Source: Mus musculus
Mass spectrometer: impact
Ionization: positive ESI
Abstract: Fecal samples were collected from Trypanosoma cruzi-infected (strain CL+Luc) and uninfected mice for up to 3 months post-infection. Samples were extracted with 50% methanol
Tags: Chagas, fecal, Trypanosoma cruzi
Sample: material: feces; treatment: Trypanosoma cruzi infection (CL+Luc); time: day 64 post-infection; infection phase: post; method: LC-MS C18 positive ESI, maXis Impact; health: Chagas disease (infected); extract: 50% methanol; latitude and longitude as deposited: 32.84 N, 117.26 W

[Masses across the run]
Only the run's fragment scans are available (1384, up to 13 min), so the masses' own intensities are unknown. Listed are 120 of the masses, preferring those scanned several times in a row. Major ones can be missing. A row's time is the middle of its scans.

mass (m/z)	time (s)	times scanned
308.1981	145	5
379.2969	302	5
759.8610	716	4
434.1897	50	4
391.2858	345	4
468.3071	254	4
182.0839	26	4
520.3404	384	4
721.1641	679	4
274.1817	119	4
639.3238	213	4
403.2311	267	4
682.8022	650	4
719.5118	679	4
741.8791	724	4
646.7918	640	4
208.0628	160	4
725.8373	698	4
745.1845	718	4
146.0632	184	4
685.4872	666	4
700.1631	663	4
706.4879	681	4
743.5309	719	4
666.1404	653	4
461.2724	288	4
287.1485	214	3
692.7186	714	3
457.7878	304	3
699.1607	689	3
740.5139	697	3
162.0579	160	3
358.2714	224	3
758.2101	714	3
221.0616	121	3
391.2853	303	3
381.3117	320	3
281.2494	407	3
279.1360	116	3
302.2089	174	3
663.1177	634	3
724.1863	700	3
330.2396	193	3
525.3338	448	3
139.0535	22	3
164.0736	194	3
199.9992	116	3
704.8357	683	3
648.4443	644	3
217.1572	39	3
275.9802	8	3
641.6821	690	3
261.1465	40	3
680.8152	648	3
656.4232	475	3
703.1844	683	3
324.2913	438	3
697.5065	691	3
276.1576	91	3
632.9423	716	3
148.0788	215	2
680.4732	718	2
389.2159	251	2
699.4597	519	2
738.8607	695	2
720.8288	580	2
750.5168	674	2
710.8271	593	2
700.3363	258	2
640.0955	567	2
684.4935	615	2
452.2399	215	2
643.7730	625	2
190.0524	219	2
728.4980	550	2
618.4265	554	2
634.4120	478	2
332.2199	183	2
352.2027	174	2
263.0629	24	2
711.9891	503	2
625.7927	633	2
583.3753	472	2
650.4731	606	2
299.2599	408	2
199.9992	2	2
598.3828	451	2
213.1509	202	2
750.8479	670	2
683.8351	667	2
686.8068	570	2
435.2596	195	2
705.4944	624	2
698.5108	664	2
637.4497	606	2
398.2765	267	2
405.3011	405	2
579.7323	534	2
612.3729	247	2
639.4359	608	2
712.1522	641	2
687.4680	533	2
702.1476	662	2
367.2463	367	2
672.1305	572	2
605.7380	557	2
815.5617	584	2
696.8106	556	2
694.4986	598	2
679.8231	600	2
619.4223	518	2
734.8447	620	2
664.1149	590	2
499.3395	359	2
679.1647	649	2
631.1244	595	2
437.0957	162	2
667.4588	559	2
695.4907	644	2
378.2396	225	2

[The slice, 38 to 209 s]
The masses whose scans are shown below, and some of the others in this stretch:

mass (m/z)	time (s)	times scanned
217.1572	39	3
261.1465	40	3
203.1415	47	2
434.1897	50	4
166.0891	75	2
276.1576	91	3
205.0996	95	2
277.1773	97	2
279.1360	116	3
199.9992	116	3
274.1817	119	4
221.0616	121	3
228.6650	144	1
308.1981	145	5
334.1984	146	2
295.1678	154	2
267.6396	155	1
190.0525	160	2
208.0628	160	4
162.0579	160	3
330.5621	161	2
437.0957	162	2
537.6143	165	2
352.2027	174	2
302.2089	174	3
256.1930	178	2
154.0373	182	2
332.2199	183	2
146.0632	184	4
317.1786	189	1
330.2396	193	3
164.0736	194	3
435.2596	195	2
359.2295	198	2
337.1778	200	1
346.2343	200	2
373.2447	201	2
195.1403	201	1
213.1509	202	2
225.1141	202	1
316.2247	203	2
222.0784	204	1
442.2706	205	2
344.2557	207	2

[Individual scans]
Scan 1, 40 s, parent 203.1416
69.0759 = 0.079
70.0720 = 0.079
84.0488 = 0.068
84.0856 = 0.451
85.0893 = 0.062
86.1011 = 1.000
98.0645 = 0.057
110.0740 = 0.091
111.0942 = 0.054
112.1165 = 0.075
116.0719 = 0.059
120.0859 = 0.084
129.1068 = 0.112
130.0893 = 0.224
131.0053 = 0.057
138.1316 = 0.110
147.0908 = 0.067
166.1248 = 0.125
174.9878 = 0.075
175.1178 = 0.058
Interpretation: No confident match or formula.

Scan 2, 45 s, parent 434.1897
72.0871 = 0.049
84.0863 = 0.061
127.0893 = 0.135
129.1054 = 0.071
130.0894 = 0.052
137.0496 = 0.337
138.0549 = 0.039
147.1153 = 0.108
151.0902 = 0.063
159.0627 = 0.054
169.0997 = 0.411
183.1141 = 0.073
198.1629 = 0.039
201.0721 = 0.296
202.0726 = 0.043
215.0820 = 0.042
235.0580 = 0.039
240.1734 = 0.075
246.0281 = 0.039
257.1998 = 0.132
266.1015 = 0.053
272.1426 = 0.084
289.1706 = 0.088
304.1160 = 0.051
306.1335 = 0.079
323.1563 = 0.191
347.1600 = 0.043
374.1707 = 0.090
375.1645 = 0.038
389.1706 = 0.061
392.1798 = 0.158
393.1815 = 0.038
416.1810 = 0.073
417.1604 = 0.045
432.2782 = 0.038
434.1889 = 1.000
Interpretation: Likely formula C17H31N5O4S2 ([M+H]+, ion C17H32N5O4S2+). This scan alone may not settle the call. (p = 0.75).
Peaks: 127.0893: C6H11N2O+; 147.1153: C6H15N2O2+; 169.0997: C8H13N2O2+; 183.1141: C9H15N2O2+; 198.1629: C10H20N3O+; 240.1734: C12H22N3O2+; 246.0281: C9H12NO3S2+; 257.1998: C12H25N4O2+; 266.1015: C9H20N3O2S2+; 306.1335: C12H24N3O2S2+; 323.1563: C15H23N4O2S+; 374.1707: C15H28N5O2S2+ (loss of C2H4O2); 389.1706: C16H29N4O3S2+ (loss of CH3NO); 392.1798: C15H30N5O3S2+ (loss of C2H2O); 416.1810: C17H30N5O3S2+ (loss of H2O); 434.1889: C17H32N5O4S2+ precursor

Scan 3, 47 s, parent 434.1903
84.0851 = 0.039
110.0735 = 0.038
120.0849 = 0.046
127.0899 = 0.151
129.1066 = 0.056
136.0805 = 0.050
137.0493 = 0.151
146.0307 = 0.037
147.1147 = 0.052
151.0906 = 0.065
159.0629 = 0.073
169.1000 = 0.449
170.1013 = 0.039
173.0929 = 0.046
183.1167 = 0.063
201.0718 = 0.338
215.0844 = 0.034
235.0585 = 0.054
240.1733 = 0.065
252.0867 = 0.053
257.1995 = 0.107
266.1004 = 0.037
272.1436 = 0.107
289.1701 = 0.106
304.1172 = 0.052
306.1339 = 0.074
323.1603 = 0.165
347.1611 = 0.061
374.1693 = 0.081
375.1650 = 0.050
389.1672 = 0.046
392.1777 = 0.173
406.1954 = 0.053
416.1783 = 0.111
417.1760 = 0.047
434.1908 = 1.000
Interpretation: Likely formula C17H31N5O4S2 ([M+H]+, ion C17H32N5O4S2+). This scan alone may not settle the call. (p = 0.73).
Peaks: 120.0849: C5H14NS+; 136.0805: C5H14NOS+; 147.1147: C6H15N2O2+; 151.0906: C5H15N2OS+; 169.1000: C8H13N2O2+; 173.0929: C7H13N2O3+; 240.1733: C12H22N3O2+; 257.1995: C12H25N4O2+; 306.1339: C12H24N3O2S2+; 323.1603: C12H27N4O2S2+; 347.1611: C14H27N4O2S2+ (loss of C3H5NO2); 374.1693: C15H28N5O2S2+ (loss of C2H4O2); 406.1954: C16H32N5O3S2+ (loss of CO); 434.1908: C17H32N5O4S2+ precursor

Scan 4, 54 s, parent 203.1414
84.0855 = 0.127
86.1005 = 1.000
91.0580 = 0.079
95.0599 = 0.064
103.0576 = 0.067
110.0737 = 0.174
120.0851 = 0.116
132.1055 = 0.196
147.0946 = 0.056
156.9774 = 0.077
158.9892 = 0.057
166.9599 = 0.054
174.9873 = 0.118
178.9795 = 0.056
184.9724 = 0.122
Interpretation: Best ion formula, uncertain: C9H19N2O3+. This scan alone may not settle the call. Some main peaks are unassigned, so the spectrum may be mixed.

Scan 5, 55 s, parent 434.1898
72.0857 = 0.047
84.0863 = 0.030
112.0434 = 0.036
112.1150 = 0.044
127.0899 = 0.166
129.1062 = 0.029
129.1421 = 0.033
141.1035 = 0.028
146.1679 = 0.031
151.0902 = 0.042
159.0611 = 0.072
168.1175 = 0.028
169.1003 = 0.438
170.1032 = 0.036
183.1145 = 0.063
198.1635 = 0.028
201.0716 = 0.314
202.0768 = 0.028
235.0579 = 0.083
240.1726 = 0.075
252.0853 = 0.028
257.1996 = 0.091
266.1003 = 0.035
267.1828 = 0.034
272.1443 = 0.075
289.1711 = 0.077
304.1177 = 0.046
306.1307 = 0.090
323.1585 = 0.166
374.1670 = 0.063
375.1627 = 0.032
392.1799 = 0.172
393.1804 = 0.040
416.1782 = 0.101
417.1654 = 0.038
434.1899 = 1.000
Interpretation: Likely formula C17H31N5O4S2 ([M+H]+, ion C17H32N5O4S2+). This scan alone may not settle the call. (p = 0.81).
Peaks: 141.1035: C7H13N2O+; 146.1679: C7H20N3+; 159.0611: C6H11N2OS+; 169.1003: C8H13N2O2+; 183.1145: C9H15N2O2+; 240.1726: C12H22N3O2+; 257.1996: C12H25N4O2+; 304.1177: C12H22N3O2S2+; 392.1799: C15H30N5O3S2+ (loss of C2H2O); 417.1654: C17H29N4O4S2+ (loss of NH3); 434.1899: C17H32N5O4S2+ precursor

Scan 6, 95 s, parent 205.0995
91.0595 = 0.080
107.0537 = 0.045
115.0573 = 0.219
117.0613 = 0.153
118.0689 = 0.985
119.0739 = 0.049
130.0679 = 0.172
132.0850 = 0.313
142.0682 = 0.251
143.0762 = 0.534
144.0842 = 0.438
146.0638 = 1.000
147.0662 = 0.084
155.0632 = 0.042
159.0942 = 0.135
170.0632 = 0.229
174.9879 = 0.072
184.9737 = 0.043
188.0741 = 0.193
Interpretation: Best ion formula, uncertain: C11H13N2O2+. This scan alone may not settle the call. Some main peaks are unassigned, so the spectrum may be mixed.

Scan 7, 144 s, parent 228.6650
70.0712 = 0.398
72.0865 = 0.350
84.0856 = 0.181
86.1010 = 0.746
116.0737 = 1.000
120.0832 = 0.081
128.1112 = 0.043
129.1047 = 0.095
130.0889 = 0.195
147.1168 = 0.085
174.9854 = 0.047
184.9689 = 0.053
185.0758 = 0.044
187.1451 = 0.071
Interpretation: Unknown.

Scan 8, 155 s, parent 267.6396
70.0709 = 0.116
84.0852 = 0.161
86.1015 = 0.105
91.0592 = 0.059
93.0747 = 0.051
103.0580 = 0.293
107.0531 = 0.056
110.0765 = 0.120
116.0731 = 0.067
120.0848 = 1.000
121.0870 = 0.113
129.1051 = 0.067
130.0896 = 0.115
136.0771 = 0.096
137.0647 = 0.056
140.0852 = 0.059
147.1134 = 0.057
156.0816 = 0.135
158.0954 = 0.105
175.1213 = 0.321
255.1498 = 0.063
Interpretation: Not annotated.

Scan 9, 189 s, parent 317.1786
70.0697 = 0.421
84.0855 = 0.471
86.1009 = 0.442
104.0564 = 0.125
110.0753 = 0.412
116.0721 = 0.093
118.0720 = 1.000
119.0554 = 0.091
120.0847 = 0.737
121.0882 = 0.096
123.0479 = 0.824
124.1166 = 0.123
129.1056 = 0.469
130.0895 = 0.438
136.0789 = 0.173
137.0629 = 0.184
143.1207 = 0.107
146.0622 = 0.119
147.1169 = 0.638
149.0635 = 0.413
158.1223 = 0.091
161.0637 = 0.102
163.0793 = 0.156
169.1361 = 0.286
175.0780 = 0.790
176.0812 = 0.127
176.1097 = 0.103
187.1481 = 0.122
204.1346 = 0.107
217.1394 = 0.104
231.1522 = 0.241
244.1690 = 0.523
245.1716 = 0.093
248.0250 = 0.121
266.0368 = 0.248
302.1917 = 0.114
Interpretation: No annotation.

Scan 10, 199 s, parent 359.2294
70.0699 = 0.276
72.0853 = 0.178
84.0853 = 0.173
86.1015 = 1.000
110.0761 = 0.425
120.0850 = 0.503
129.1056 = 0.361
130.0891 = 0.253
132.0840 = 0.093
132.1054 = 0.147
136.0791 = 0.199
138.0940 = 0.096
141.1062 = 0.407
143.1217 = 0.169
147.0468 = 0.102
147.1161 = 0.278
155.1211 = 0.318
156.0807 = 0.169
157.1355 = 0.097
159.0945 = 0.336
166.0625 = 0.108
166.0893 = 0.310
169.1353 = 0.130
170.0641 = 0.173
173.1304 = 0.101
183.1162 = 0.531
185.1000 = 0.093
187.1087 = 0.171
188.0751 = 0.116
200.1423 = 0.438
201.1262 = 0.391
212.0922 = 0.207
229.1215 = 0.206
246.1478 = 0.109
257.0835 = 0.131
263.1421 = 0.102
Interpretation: Best ion formula, uncertain: C16H31N4O5+. This scan alone may not settle the call. Some main peaks are unassigned, so the spectrum may be mixed.

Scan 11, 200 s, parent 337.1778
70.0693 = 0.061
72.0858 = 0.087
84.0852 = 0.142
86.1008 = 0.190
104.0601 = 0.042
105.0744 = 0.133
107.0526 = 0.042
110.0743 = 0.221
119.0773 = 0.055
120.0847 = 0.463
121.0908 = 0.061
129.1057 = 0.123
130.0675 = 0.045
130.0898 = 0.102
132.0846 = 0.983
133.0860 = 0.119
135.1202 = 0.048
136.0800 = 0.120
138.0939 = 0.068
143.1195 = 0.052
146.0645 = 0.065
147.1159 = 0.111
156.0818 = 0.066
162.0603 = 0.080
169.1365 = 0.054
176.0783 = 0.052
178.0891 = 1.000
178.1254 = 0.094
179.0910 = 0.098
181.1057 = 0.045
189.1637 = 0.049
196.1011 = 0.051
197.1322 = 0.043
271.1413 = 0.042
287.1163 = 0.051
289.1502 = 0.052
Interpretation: No annotation.

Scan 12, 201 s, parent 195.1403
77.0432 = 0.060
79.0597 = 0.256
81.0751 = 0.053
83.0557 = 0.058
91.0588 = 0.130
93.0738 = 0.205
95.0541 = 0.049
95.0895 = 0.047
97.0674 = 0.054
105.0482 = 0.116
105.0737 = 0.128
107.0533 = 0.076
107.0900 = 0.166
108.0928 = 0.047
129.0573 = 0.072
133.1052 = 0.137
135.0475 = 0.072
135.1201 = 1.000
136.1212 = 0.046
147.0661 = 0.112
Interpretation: Best ion formula, uncertain: C12H19O2+. This ion alone may not settle the call. Some main peaks are unassigned, so the spectrum may be mixed.

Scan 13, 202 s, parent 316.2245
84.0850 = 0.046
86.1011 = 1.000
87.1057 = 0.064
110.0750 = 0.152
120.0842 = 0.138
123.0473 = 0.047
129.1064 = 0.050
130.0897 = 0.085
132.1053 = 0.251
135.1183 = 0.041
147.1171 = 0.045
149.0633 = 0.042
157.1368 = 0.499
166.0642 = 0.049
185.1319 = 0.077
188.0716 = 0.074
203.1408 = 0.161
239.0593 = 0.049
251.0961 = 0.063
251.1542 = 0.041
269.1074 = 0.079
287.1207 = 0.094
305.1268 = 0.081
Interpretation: Best ion formula, uncertain: C15H30N3O4+. Some main peaks are unassigned, so the spectrum may be mixed.

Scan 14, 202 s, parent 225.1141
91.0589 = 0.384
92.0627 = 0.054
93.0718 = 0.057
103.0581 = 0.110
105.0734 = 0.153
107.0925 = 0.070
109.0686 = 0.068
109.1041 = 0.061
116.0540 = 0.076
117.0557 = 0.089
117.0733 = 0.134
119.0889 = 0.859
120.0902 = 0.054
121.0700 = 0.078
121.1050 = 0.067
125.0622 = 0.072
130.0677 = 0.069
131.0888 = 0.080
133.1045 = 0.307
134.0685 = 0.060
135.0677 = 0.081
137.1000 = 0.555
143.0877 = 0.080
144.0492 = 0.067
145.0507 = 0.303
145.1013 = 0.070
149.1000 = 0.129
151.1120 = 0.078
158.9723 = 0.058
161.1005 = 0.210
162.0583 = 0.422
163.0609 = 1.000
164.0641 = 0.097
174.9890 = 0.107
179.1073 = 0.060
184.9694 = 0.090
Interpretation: Best ion formula, uncertain: C12H17O4+. This scan alone may not settle the call. Some main peaks are unassigned, so the spectrum may be mixed.

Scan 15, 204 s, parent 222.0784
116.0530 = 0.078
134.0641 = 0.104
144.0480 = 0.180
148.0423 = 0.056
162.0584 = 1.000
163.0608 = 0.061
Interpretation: Likely formula C8H15NO4S ([M+H]+, ion C8H16NO4S+). (p = 0.79).
Peaks: 116.0530: C5H10NS+; 134.0641: C5H12NOS+ (loss of C3H4O3); 144.0480: C6H10NOS+ (loss of C2H6O3); 162.0584: C6H12NO2S+ (loss of C2H4O2)

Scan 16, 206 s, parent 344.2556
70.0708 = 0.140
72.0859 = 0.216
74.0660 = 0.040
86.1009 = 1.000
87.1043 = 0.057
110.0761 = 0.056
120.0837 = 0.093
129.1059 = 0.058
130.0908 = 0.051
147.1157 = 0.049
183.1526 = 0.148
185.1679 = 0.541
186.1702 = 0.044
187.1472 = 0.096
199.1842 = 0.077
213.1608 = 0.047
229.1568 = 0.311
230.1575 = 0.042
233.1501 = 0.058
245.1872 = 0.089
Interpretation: Likely formula C17H33N3O4 ([M+H]+, ion C17H34N3O4+). Some main peaks are unassigned, so the spectrum may be mixed.

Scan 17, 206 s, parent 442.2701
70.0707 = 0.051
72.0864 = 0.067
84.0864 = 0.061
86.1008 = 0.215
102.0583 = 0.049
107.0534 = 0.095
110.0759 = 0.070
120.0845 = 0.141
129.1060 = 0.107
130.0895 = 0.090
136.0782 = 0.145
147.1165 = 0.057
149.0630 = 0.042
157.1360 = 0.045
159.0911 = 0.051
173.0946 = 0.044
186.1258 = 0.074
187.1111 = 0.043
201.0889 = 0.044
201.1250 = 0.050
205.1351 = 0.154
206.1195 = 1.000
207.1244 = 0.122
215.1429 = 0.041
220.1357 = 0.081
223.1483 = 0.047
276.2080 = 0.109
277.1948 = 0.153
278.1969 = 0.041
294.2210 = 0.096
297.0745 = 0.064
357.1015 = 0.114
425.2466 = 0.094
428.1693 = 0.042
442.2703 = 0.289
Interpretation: Likely formula C25H35N3O4 ([M+H]+, ion C25H36N3O4+). (p = 0.82).
Peaks: 136.0782: C8H10NO+; 157.1360: C8H17N2O+; 173.0946: C7H13N2O3+; 186.1258: C8H16N3O2+; 187.1111: C8H15N2O3+; 201.0889: C8H13N2O4+; 201.1250: C9H17N2O3+; 205.1351: C12H17N2O+; 206.1195: C12H16NO2+; 215.1429: C10H19N2O3+; 220.1357: C13H18NO2+; 276.2080: C16H26N3O+; 277.1948: C16H25N2O2+; 294.2210: C16H28N3O2+; 425.2466: C25H33N2O4+ (loss of NH3); 442.2703: C25H36N3O4+ precursor
Ranked candidates for C25H35N3O4 [M+H]+: NCCCCN(CCCNC(=O)CCc1ccc(O)cc1)C(=O)CCc1ccc(O)cc1 (in silico) (0.13); O=C(CCc1ccc(O)cc1)NCCCCNCCCNC(=O)CCc1ccc(O)cc1 (in silico) (0.05); something else (0.82)

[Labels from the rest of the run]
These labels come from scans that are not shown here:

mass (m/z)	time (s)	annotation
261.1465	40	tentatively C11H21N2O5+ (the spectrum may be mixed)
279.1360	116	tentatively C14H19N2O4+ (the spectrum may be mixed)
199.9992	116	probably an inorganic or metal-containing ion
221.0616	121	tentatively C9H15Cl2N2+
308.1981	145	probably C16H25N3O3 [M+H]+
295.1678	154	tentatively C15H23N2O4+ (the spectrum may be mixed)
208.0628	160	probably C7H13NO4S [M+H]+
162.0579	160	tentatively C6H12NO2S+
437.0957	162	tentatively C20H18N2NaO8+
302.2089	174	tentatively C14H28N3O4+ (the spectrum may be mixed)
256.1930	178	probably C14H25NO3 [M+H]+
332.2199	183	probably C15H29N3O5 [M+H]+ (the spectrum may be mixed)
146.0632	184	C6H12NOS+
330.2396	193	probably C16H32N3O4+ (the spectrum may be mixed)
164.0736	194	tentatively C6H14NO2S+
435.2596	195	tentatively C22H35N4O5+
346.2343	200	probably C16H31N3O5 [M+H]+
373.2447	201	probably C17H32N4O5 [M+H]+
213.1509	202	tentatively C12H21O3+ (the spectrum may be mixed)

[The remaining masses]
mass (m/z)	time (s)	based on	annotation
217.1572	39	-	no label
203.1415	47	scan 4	tentatively C9H19N2O3+ (the spectrum may be mixed)
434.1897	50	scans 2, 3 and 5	probably C17H31N5O4S2 [M+H]+
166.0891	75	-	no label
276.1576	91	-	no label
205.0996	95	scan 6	tentatively C11H13N2O2+ (the spectrum may be mixed)
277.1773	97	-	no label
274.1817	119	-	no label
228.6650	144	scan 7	no label
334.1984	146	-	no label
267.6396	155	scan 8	no label
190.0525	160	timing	probably [M+H-H2O]+ of the molecule that gives 208.0628 (C7H13NO4S)
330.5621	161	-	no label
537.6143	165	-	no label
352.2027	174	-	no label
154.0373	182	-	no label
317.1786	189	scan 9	no label
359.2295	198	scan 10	tentatively C16H31N4O5+ (the spectrum may be mixed)
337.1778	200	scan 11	no label
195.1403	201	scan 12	tentatively C12H19O2+ (the spectrum may be mixed)
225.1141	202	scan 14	tentatively C12H17O4+ (the spectrum may be mixed)
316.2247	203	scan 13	tentatively C15H30N3O4+ (the spectrum may be mixed)
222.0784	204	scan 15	probably C8H15NO4S [M+H]+
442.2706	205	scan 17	probably C25H35N3O4 [M+H]+
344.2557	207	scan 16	probably C17H33N3O4 [M+H]+ (the spectrum may be mixed)

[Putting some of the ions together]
- At 160 s, 2 masses probably come from one molecule, C7H13NO4S: 208.0628 [M+H]+ and 190.0525 [M+H-H2O]+.